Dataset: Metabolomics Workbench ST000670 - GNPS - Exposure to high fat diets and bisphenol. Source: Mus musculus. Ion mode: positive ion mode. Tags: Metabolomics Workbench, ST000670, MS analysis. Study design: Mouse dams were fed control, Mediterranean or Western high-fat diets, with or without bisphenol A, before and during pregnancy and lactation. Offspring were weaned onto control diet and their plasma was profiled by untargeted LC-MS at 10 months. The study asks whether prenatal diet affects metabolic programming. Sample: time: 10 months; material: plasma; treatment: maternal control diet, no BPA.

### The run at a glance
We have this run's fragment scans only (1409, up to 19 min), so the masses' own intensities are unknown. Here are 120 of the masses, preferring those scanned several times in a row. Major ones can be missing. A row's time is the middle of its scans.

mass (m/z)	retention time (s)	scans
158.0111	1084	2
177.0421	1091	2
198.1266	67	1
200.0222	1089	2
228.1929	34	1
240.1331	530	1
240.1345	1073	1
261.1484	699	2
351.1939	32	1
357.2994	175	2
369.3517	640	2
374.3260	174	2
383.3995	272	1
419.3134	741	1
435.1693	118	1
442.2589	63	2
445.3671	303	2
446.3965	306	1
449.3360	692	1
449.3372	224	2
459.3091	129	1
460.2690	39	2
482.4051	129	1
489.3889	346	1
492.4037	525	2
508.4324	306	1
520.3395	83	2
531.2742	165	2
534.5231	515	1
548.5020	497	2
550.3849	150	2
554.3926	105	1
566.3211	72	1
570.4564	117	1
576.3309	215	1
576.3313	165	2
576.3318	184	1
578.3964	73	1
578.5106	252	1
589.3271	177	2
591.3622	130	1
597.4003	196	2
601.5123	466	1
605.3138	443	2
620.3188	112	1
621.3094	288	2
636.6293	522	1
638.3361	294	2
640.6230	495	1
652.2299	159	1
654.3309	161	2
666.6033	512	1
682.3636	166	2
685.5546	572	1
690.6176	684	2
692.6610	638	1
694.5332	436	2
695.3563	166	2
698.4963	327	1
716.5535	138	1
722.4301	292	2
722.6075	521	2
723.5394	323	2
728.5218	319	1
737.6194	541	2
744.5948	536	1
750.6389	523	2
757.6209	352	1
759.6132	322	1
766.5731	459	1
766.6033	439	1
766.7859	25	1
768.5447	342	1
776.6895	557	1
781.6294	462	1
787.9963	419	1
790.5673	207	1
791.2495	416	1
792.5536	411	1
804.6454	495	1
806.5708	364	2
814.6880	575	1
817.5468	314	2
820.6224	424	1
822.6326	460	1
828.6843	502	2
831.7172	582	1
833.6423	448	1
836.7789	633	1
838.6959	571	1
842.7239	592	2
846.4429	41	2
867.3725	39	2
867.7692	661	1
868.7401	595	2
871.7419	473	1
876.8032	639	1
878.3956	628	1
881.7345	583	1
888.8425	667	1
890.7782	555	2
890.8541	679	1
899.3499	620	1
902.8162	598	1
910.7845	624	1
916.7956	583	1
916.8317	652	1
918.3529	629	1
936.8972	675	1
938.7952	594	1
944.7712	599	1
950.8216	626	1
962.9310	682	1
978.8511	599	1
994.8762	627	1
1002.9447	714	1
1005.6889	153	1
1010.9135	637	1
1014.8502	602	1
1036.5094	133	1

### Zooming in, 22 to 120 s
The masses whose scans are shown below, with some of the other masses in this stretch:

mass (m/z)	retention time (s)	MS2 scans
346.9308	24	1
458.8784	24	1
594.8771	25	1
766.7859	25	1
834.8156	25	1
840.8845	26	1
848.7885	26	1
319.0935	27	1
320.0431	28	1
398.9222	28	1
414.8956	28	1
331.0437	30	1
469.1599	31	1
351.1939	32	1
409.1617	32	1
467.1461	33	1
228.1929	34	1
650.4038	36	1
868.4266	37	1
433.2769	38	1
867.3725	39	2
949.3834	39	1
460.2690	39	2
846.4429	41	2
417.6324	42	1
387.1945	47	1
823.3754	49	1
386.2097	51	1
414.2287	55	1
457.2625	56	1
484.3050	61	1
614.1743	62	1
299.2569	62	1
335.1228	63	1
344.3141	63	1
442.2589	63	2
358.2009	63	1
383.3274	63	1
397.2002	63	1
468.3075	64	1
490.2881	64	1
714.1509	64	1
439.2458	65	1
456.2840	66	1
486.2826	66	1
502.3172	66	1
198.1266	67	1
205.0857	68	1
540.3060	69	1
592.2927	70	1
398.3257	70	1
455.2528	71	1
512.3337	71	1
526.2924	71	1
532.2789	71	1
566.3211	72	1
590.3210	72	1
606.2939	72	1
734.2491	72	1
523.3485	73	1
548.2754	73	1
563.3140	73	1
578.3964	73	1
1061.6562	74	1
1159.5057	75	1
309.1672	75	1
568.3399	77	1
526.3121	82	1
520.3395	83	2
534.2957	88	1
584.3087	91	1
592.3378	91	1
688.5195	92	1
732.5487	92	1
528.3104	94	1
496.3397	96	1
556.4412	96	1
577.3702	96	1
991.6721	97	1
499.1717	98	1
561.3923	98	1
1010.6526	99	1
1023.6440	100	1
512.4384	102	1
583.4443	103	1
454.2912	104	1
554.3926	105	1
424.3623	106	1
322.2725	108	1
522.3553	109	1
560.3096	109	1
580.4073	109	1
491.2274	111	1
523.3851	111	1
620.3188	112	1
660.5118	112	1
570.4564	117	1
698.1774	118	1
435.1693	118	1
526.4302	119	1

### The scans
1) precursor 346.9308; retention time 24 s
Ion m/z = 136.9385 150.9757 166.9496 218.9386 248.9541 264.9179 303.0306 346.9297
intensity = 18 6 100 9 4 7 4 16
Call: Likely inorganic or metal-containing ion. Confidence 0.80.

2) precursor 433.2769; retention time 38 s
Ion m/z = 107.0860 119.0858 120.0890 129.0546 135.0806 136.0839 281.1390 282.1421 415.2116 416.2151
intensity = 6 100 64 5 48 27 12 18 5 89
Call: Low-mass fragments fit 135.0806 C9H11O+, 119.0858 C9H11+, 107.0860 C8H11+.

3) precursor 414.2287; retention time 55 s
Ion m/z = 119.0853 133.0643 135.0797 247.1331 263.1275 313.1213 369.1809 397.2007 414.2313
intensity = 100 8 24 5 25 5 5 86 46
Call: Ion formula C24H32NO5+; adduct and structure open. Confidence 0.99.
Assigned peaks:
119.0853 = C9H11+
133.0643 = C9H9O+
135.0797 = C9H11O+
247.1331 = C15H19O3+
263.1275 = C15H19O4+
397.2007 = C24H29O5+
414.2313 = C24H32NO5+ precursor

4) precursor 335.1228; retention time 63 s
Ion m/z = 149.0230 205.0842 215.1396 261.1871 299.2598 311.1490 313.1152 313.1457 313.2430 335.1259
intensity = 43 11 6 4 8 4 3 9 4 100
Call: [M+Na]+ of C19H20O4; probably Benzyl butyl phthalate, CCCCOC(=O)c1ccccc1C(=O)OCc1ccccc1 or a near isomer. Another ion of the same compound would help confirm this. Confidence 0.76.
Assigned peaks:
149.0230 = C8H5O3+
335.1259 = C19H20NaO4+ precursor

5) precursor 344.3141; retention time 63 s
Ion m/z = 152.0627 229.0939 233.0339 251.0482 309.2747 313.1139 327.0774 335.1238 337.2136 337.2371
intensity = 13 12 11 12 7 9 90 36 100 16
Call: Ion formula probably C20H42NO3+. A better scan would help confirm this. Some main peaks are unassigned, so the spectrum may be mixed.

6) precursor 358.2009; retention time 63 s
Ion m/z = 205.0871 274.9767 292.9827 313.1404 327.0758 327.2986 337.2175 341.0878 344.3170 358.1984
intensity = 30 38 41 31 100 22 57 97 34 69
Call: Ion formula probably C21H28NO4+. This spectrum alone may not be enough to confirm it. Some main peaks are unassigned, so the spectrum may be mixed.

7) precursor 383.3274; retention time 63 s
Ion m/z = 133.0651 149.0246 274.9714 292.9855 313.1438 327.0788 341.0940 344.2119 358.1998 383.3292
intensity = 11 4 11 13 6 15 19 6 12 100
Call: No confident match or formula.

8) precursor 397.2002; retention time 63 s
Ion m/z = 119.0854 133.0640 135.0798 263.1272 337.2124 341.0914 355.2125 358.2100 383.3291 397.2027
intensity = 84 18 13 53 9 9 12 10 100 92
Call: C24H29O5+; most likely C24H28O5 as [M+H]+. No structure assigned. A better scan would help confirm this. Confidence 0.80.
Assigned peaks:
119.0854 = C9H11+
133.0640 = C9H9O+
135.0798 = C9H11O+
263.1272 = C15H19O4+
397.2027 = C24H29O5+ precursor
Possible structures for C24H30O6 [M+H-H2O]+ (probability):
Dimethyldibenzylidene sorbitol, Cc1ccc(C2OC3COC(c4ccc(C)c(C)c4)OC3C(C(O)CO)O2)cc1C 0.17
Cc1ccc(C)c(C2OC3COC(c4cc(C)ccc4C)OC3C(C(O)CO)O2)c1 0.04
not listed 0.79

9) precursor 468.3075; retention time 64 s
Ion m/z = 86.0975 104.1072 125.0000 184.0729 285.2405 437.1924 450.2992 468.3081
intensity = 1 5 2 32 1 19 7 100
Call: Fragments are those of a lysophosphatidylcholine. Mass fits LPC 14:0, C22H46NO7P, as [M+H]+.
Assigned peaks:
104.1072 = C5H14NO+
125.0000 = C2H6O4P+
184.0729 = C5H15NO4P+
285.2405 = C17H33O3+
450.2992 = C22H45NO6P+
468.3081 = C22H47NO7P+ precursor

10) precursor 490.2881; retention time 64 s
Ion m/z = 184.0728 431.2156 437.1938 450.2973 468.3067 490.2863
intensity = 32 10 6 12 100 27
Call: Appears at about the same time as scan 9, and the two masses fit one molecule, C22H46NO7P, as [M+H]+ there and [M+Na]+ here. That would make the ion C22H46NNaO7P+.

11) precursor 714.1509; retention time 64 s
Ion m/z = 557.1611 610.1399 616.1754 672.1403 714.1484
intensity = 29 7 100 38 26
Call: Losses from the precursor: C2H2O to 672.1403, H3PO4 to 616.1754.

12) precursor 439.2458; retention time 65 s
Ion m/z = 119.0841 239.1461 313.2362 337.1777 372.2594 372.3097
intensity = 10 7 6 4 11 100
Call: Ion formula probably C25H36NaO5+. May be an in-source fragment. Some main peaks are unassigned, so the spectrum may be mixed.

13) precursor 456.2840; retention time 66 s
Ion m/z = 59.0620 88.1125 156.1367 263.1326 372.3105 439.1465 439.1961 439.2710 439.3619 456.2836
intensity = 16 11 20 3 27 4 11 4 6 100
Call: Low-mass fragments fit 88.1125 C5H14N+.

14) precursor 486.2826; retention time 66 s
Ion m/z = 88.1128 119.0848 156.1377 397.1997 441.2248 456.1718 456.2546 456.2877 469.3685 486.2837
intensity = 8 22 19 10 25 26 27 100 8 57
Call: Losses from the precursor: C2H7N to 441.2248. Low-mass fragments fit 119.0848 C9H11+, 88.1128 C5H14N+.

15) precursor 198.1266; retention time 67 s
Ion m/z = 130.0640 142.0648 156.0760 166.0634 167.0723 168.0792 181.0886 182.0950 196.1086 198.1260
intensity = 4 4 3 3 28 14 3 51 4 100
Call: C14H16N+; most likely C14H15N as [M+H]+. No structure assigned. Confidence 0.82.
Assigned peaks:
130.0640 = C9H8N+
142.0648 = C10H8N+
182.0950 = C13H12N+
198.1260 = C14H16N+ precursor

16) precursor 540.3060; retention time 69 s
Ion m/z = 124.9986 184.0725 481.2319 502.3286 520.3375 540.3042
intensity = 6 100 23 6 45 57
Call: Ion formula probably C26H48NNaO7P+. Confidence 0.81. Likely class: Glycerophospholipids.
Assigned peaks:
481.2319 = C23H39NaO7P+
540.3042 = C26H48NNaO7P+ precursor

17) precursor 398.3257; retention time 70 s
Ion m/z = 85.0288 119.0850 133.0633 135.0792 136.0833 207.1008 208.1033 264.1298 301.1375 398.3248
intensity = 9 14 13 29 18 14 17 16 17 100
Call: Ion formula probably C23H44NO4+.

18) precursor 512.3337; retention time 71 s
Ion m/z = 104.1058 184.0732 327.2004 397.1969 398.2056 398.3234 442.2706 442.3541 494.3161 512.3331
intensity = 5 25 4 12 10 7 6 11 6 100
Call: Ion formula probably C24H51NO8P+. Confidence 0.62.
Assigned peaks:
104.1058 = C5H14NO+
184.0732 = C5H15NO4P+
397.1969 = C17H34O8P+
398.3234 = C23H44NO4+
442.2706 = C23H41NO5P+
512.3331 = C24H51NO8P+ precursor

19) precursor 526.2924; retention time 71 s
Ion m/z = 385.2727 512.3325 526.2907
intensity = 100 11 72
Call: lysophosphatidylethanolamine; LPE 22:6; C27H44NO7P; [M+H]+. The chain is known only by its carbons and double bonds.
Assigned peaks:
385.2727 = C25H37O3+
526.2907 = C27H45NO7P+ precursor

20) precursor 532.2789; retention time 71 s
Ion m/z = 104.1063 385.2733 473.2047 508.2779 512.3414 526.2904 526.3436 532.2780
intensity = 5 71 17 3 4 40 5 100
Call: Losses from the precursor: C3H9N to 473.2047. Low-mass fragments fit 104.1063 C5H14NO+.

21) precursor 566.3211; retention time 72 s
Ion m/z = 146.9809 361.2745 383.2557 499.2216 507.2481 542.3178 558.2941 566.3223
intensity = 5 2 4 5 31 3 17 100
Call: C28H50NNaO7P+; most likely C28H50NO7P as [M+Na]+. No structure assigned. Confidence 0.98. Likely class: Glycerophospholipids.
Assigned peaks:
146.9809 = C2H5NaO4P+
361.2745 = C23H37O3+
507.2481 = C25H41NaO7P+
566.3223 = C28H50NNaO7P+ precursor

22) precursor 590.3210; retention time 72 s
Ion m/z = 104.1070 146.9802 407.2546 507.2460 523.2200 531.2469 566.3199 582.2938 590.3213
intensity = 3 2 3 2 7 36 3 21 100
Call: A weak lead: LPC 22:6, C30H50NO7P, [M+Na]+. Confidence 0.58.
Assigned peaks:
104.1070 = C5H14NO+
531.2469 = C27H41NaO7P+
590.3213 = C30H50NNaO7P+ precursor

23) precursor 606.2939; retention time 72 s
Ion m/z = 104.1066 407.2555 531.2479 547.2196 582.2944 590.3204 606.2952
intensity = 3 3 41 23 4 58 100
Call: Appears at about the same time as scan 22, and the two masses fit one molecule, C30H50NO7P, as [M+Na]+ there and [M+K]+ here. The ion is then C30H50KNO7P+.
Assigned peaks:
104.1066 = C5H14NO+
531.2479 = C27H43KNO5P+•
547.2196 = C27H41KO7P+
606.2952 = C30H50KNO7P+ precursor

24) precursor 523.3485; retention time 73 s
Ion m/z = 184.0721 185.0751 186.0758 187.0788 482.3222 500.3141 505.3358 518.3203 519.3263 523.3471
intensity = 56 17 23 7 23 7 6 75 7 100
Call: Ion formula probably C25H52N2O7P+. A better scan would help confirm this. Confidence 0.72.
Assigned peaks:
184.0721 = C5H15NO4P+
186.0758 = C8H12NO4+
482.3222 = C23H49NO7P+
505.3358 = C25H50N2O6P+
523.3471 = C25H52N2O7P+ precursor

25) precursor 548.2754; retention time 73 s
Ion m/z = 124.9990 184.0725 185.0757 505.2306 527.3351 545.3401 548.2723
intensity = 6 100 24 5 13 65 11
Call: Comes out with scan 19, and together they fit one molecule, C27H44NO7P, as [M+H]+ there and [M+Na]+ here. The ion is then C27H44NNaO7P+.

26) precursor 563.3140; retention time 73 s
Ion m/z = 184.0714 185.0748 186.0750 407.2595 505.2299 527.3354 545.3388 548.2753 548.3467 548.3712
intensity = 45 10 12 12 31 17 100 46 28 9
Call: Losses from the precursor: HCl to 527.3354.

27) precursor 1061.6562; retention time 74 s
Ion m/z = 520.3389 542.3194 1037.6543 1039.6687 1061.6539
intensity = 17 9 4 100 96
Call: Ion formula C52H100N2NaO14P2+; adduct and structure open. Another ion of the same compound would help confirm this. Some main peaks are unassigned, so the spectrum may be mixed.

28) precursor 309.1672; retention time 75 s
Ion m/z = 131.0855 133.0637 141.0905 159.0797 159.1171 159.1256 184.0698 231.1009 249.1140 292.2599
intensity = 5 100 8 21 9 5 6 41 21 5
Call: C17H25O5+; most likely C17H24O5 as [M+H]+. No structure assigned. Confidence 0.83.
Assigned peaks:
131.0855 = C10H11+
133.0637 = C9H9O+
141.0905 = C8H13O2+
159.0797 = C11H11O+
159.1171 = C12H15+
231.1009 = C14H15O3+

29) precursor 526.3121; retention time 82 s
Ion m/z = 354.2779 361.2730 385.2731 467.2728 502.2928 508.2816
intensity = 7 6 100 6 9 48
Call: Tentative formulas, best first: C24H49NO9P+, score 0.16.

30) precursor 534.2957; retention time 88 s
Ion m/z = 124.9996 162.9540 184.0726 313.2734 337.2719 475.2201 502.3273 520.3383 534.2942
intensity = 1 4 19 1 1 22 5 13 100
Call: Probably LPC 16:0, C24H50NO7P, as [M+K]+. Confidence 0.81.
Assigned peaks:
313.2734 = C19H37O3+
337.2719 = C21H37O3+
475.2201 = C21H41KO7P+
534.2942 = C24H50KNO7P+ precursor

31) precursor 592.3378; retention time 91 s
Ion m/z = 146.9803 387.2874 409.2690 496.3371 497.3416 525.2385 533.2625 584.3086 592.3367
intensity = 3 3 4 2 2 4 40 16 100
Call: A weak lead: LPC 22:5, C30H52NO7P, [M+Na]+. Confidence 0.62.
Assigned peaks:
146.9803 = C2H5NaO4P+
533.2625 = C27H43NaO7P+
592.3367 = C30H52NNaO7P+ precursor

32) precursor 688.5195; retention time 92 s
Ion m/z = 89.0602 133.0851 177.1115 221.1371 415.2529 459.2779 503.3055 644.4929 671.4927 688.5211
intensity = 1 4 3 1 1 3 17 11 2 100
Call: C34H74NO12+; most likely C34H70O12 as [M+NH4]+. No structure assigned. Confidence 0.74. Likely class: Organooxygen compounds. A better scan would help confirm this.
Assigned peaks:
89.0602 = C4H9O2+
133.0851 = C6H13O3+
177.1115 = C8H17O4+
221.1371 = C10H21O5+
415.2529 = C18H39O10+
459.2779 = C20H43O11+
503.3055 = C22H47O12+
671.4927 = C34H71O12+
688.5211 = C34H74NO12+ precursor
Possible structures for C34H70O12 [M+NH4]+ (probability):
CCCCCCCCCCCCOCCOCCOCCOCCOCCOCCOCCOCCOCCOCCOCCO 0.13
CCCCCCCCCCC(C)OCCOCCOCCOCCOCCOCCOCCOCCOCCOCCOCCO (in silico) 0.04
not listed 0.83

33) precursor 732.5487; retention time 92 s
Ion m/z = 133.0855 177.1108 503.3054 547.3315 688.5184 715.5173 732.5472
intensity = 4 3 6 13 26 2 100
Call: Ion formula probably C36H78NO13+. A better scan would help confirm this.

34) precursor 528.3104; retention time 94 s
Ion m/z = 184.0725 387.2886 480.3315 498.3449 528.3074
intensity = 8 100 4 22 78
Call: Ion formula probably C27H47NO7P+. Confidence 0.81. Likely class: Glycerophospholipids.
Assigned peaks:
184.0725 = C5H15NO4P+
387.2886 = C25H39O3+
528.3074 = C27H47NO7P+ precursor

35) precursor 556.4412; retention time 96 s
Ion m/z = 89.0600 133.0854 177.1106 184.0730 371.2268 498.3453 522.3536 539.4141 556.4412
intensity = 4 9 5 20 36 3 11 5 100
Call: Losses from the precursor: NH3 to 539.4141. Low-mass fragments fit 89.0600 C4H9O2+.

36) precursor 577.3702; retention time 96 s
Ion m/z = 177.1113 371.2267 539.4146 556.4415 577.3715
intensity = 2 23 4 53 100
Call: Ion formula C28H58KO9+; adduct and structure open. Another ion of the same compound would help confirm this.

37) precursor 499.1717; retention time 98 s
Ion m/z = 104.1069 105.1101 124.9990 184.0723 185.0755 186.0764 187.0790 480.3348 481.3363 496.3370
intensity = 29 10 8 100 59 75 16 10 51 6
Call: Low-mass fragments fit 104.1069 C5H14NO+. Tentative formulas, best first: C25H27N2O9+, score 0.10.

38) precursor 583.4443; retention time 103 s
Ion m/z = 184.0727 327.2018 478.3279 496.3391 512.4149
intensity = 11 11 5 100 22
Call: Tentative formulas, best first: C29H64N2O7P+, score 0.16.

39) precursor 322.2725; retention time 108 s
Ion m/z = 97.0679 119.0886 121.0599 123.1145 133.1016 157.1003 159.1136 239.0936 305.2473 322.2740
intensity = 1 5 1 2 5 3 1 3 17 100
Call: Ion formula C20H36NO2+; adduct and structure open. Confidence 0.99.
Assigned peaks:
133.1016 = C10H13+
157.1003 = C12H13+
305.2473 = C20H33O2+
322.2740 = C20H36NO2+ precursor

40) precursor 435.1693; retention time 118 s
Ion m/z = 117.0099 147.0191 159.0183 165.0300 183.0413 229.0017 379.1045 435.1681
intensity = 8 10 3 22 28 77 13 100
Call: C19H33O7P2+; most likely C19H32O7P2 as [M+H]+. No structure assigned. Confidence 0.94. Likely class: Benzene and substituted derivatives.
Assigned peaks:
147.0191 = C5H8O3P+
165.0300 = C5H10O4P+
229.0017 = C5H11O6P2+
379.1045 = C15H25O7P2+
435.1681 = C19H33O7P2+ precursor
Possible structures for C19H32O7P2 [M+H]+ (probability):
CC(C)(C)c1ccc(OP2OCC(CO)(COP(O)O)CO2)c(C(C)(C)C)c1 (in silico) 0.20
not listed 0.80

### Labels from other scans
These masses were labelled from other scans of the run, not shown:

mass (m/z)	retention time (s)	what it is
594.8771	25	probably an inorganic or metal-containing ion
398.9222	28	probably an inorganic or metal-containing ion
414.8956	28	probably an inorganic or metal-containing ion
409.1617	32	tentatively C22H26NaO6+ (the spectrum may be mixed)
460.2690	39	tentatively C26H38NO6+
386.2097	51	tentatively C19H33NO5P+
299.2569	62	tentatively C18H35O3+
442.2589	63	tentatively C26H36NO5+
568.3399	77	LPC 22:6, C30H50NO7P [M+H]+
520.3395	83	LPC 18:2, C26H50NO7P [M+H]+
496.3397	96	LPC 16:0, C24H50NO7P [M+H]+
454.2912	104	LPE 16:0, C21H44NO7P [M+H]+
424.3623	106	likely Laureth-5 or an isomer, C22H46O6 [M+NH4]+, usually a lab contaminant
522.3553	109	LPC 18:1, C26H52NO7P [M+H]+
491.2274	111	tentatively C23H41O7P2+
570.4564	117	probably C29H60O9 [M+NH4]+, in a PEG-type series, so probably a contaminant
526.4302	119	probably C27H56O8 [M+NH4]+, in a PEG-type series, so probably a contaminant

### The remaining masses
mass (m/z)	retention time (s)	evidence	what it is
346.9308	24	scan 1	probably an inorganic or metal-containing ion
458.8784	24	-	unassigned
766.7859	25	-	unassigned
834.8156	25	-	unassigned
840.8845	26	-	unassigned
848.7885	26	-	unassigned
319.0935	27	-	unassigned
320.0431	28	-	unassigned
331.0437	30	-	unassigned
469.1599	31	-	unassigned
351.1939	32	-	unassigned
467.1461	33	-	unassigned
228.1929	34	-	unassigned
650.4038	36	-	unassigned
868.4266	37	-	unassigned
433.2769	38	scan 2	unassigned
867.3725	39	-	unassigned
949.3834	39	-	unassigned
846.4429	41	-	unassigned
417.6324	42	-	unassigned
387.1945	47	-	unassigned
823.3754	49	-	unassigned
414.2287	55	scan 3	C24H32NO5+
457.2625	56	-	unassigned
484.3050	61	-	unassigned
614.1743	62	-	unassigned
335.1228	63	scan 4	likely Benzyl butyl phthalate or an isomer, C19H20O4 [M+Na]+, usually a lab contaminant
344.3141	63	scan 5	tentatively C20H42NO3+ (the spectrum may be mixed)
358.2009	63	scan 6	tentatively C21H28NO4+ (the spectrum may be mixed)
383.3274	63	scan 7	unassigned
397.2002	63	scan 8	probably C24H28O5 [M+H]+
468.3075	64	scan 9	LPC 14:0, C22H46NO7P [M+H]+
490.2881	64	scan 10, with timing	probably [M+Na]+ of the molecule that gives 468.3075 (LPC 14:0)
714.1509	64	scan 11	unassigned
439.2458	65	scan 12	tentatively C25H36NaO5+ (the spectrum may be mixed)
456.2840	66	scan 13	unassigned
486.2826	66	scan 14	unassigned
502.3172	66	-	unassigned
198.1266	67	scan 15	probably C14H15N [M+H]+
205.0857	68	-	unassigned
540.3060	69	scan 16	tentatively C26H48NNaO7P+
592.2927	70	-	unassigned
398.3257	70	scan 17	tentatively C23H44NO4+
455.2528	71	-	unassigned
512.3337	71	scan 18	tentatively C24H51NO8P+
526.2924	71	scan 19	LPE 22:6, C27H44NO7P [M+H]+
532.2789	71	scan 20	unassigned
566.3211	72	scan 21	probably C28H50NO7P [M+Na]+
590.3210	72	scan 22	tentatively LPC 22:6, C30H50NO7P [M+Na]+
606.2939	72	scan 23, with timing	probably [M+K]+ of the molecule that gives 590.3210 (tentatively LPC 22:6)
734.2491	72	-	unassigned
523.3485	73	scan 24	tentatively C25H52N2O7P+
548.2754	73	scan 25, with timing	probably [M+Na]+ of the molecule that gives 526.2924 (LPE 22:6)
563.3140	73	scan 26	unassigned
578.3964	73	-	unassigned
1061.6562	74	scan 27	probably C52H100N2NaO14P2+ (the spectrum may be mixed)
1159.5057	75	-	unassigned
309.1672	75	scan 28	probably C17H24O5 [M+H]+
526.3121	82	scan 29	unassigned
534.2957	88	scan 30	likely LPC 16:0, C24H50NO7P [M+K]+
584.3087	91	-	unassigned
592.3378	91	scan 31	tentatively LPC 22:5, C30H52NO7P [M+Na]+
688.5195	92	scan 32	probably C34H70O12 [M+NH4]+
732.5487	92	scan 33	tentatively C36H78NO13+
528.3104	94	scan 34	tentatively C27H47NO7P+
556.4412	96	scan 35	unassigned
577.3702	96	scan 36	probably C28H58KO9+
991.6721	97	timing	probably [2M+H]+ of the molecule that gives 496.3397 (LPC 16:0)
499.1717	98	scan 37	unassigned
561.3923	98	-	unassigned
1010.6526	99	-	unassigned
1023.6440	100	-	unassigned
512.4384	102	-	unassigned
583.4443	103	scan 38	unassigned
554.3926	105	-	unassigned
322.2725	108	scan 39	C20H36NO2+
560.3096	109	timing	probably [M+K]+ of the molecule that gives 522.3553 (LPC 18:1)
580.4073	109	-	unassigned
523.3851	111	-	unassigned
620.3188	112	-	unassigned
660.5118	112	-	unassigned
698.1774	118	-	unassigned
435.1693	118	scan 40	probably C19H32O7P2 [M+H]+

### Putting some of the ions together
- At 64 s, 2 masses probably come from one molecule, LPC 14:0 (C22H46NO7P): 468.3075 [M+H]+ and 490.2881 [M+Na]+.
- At 71 s, 2 masses probably come from one molecule, LPE 22:6 (C27H44NO7P): 526.2924 [M+H]+ and 548.2754 [M+Na]+.
- At 72 s, 2 masses probably come from one molecule, tentatively LPC 22:6 (C30H50NO7P): 590.3210 [M+Na]+ and 606.2939 [M+K]+.
- At 96 s, 2 masses probably come from one molecule, LPC 16:0 (C24H50NO7P): 496.3397 [M+H]+ and 991.6721 [2M+H]+.
- At 109 s, 2 masses probably come from one molecule, LPC 18:1 (C26H52NO7P): 522.3553 [M+H]+ and 560.3096 [M+K]+.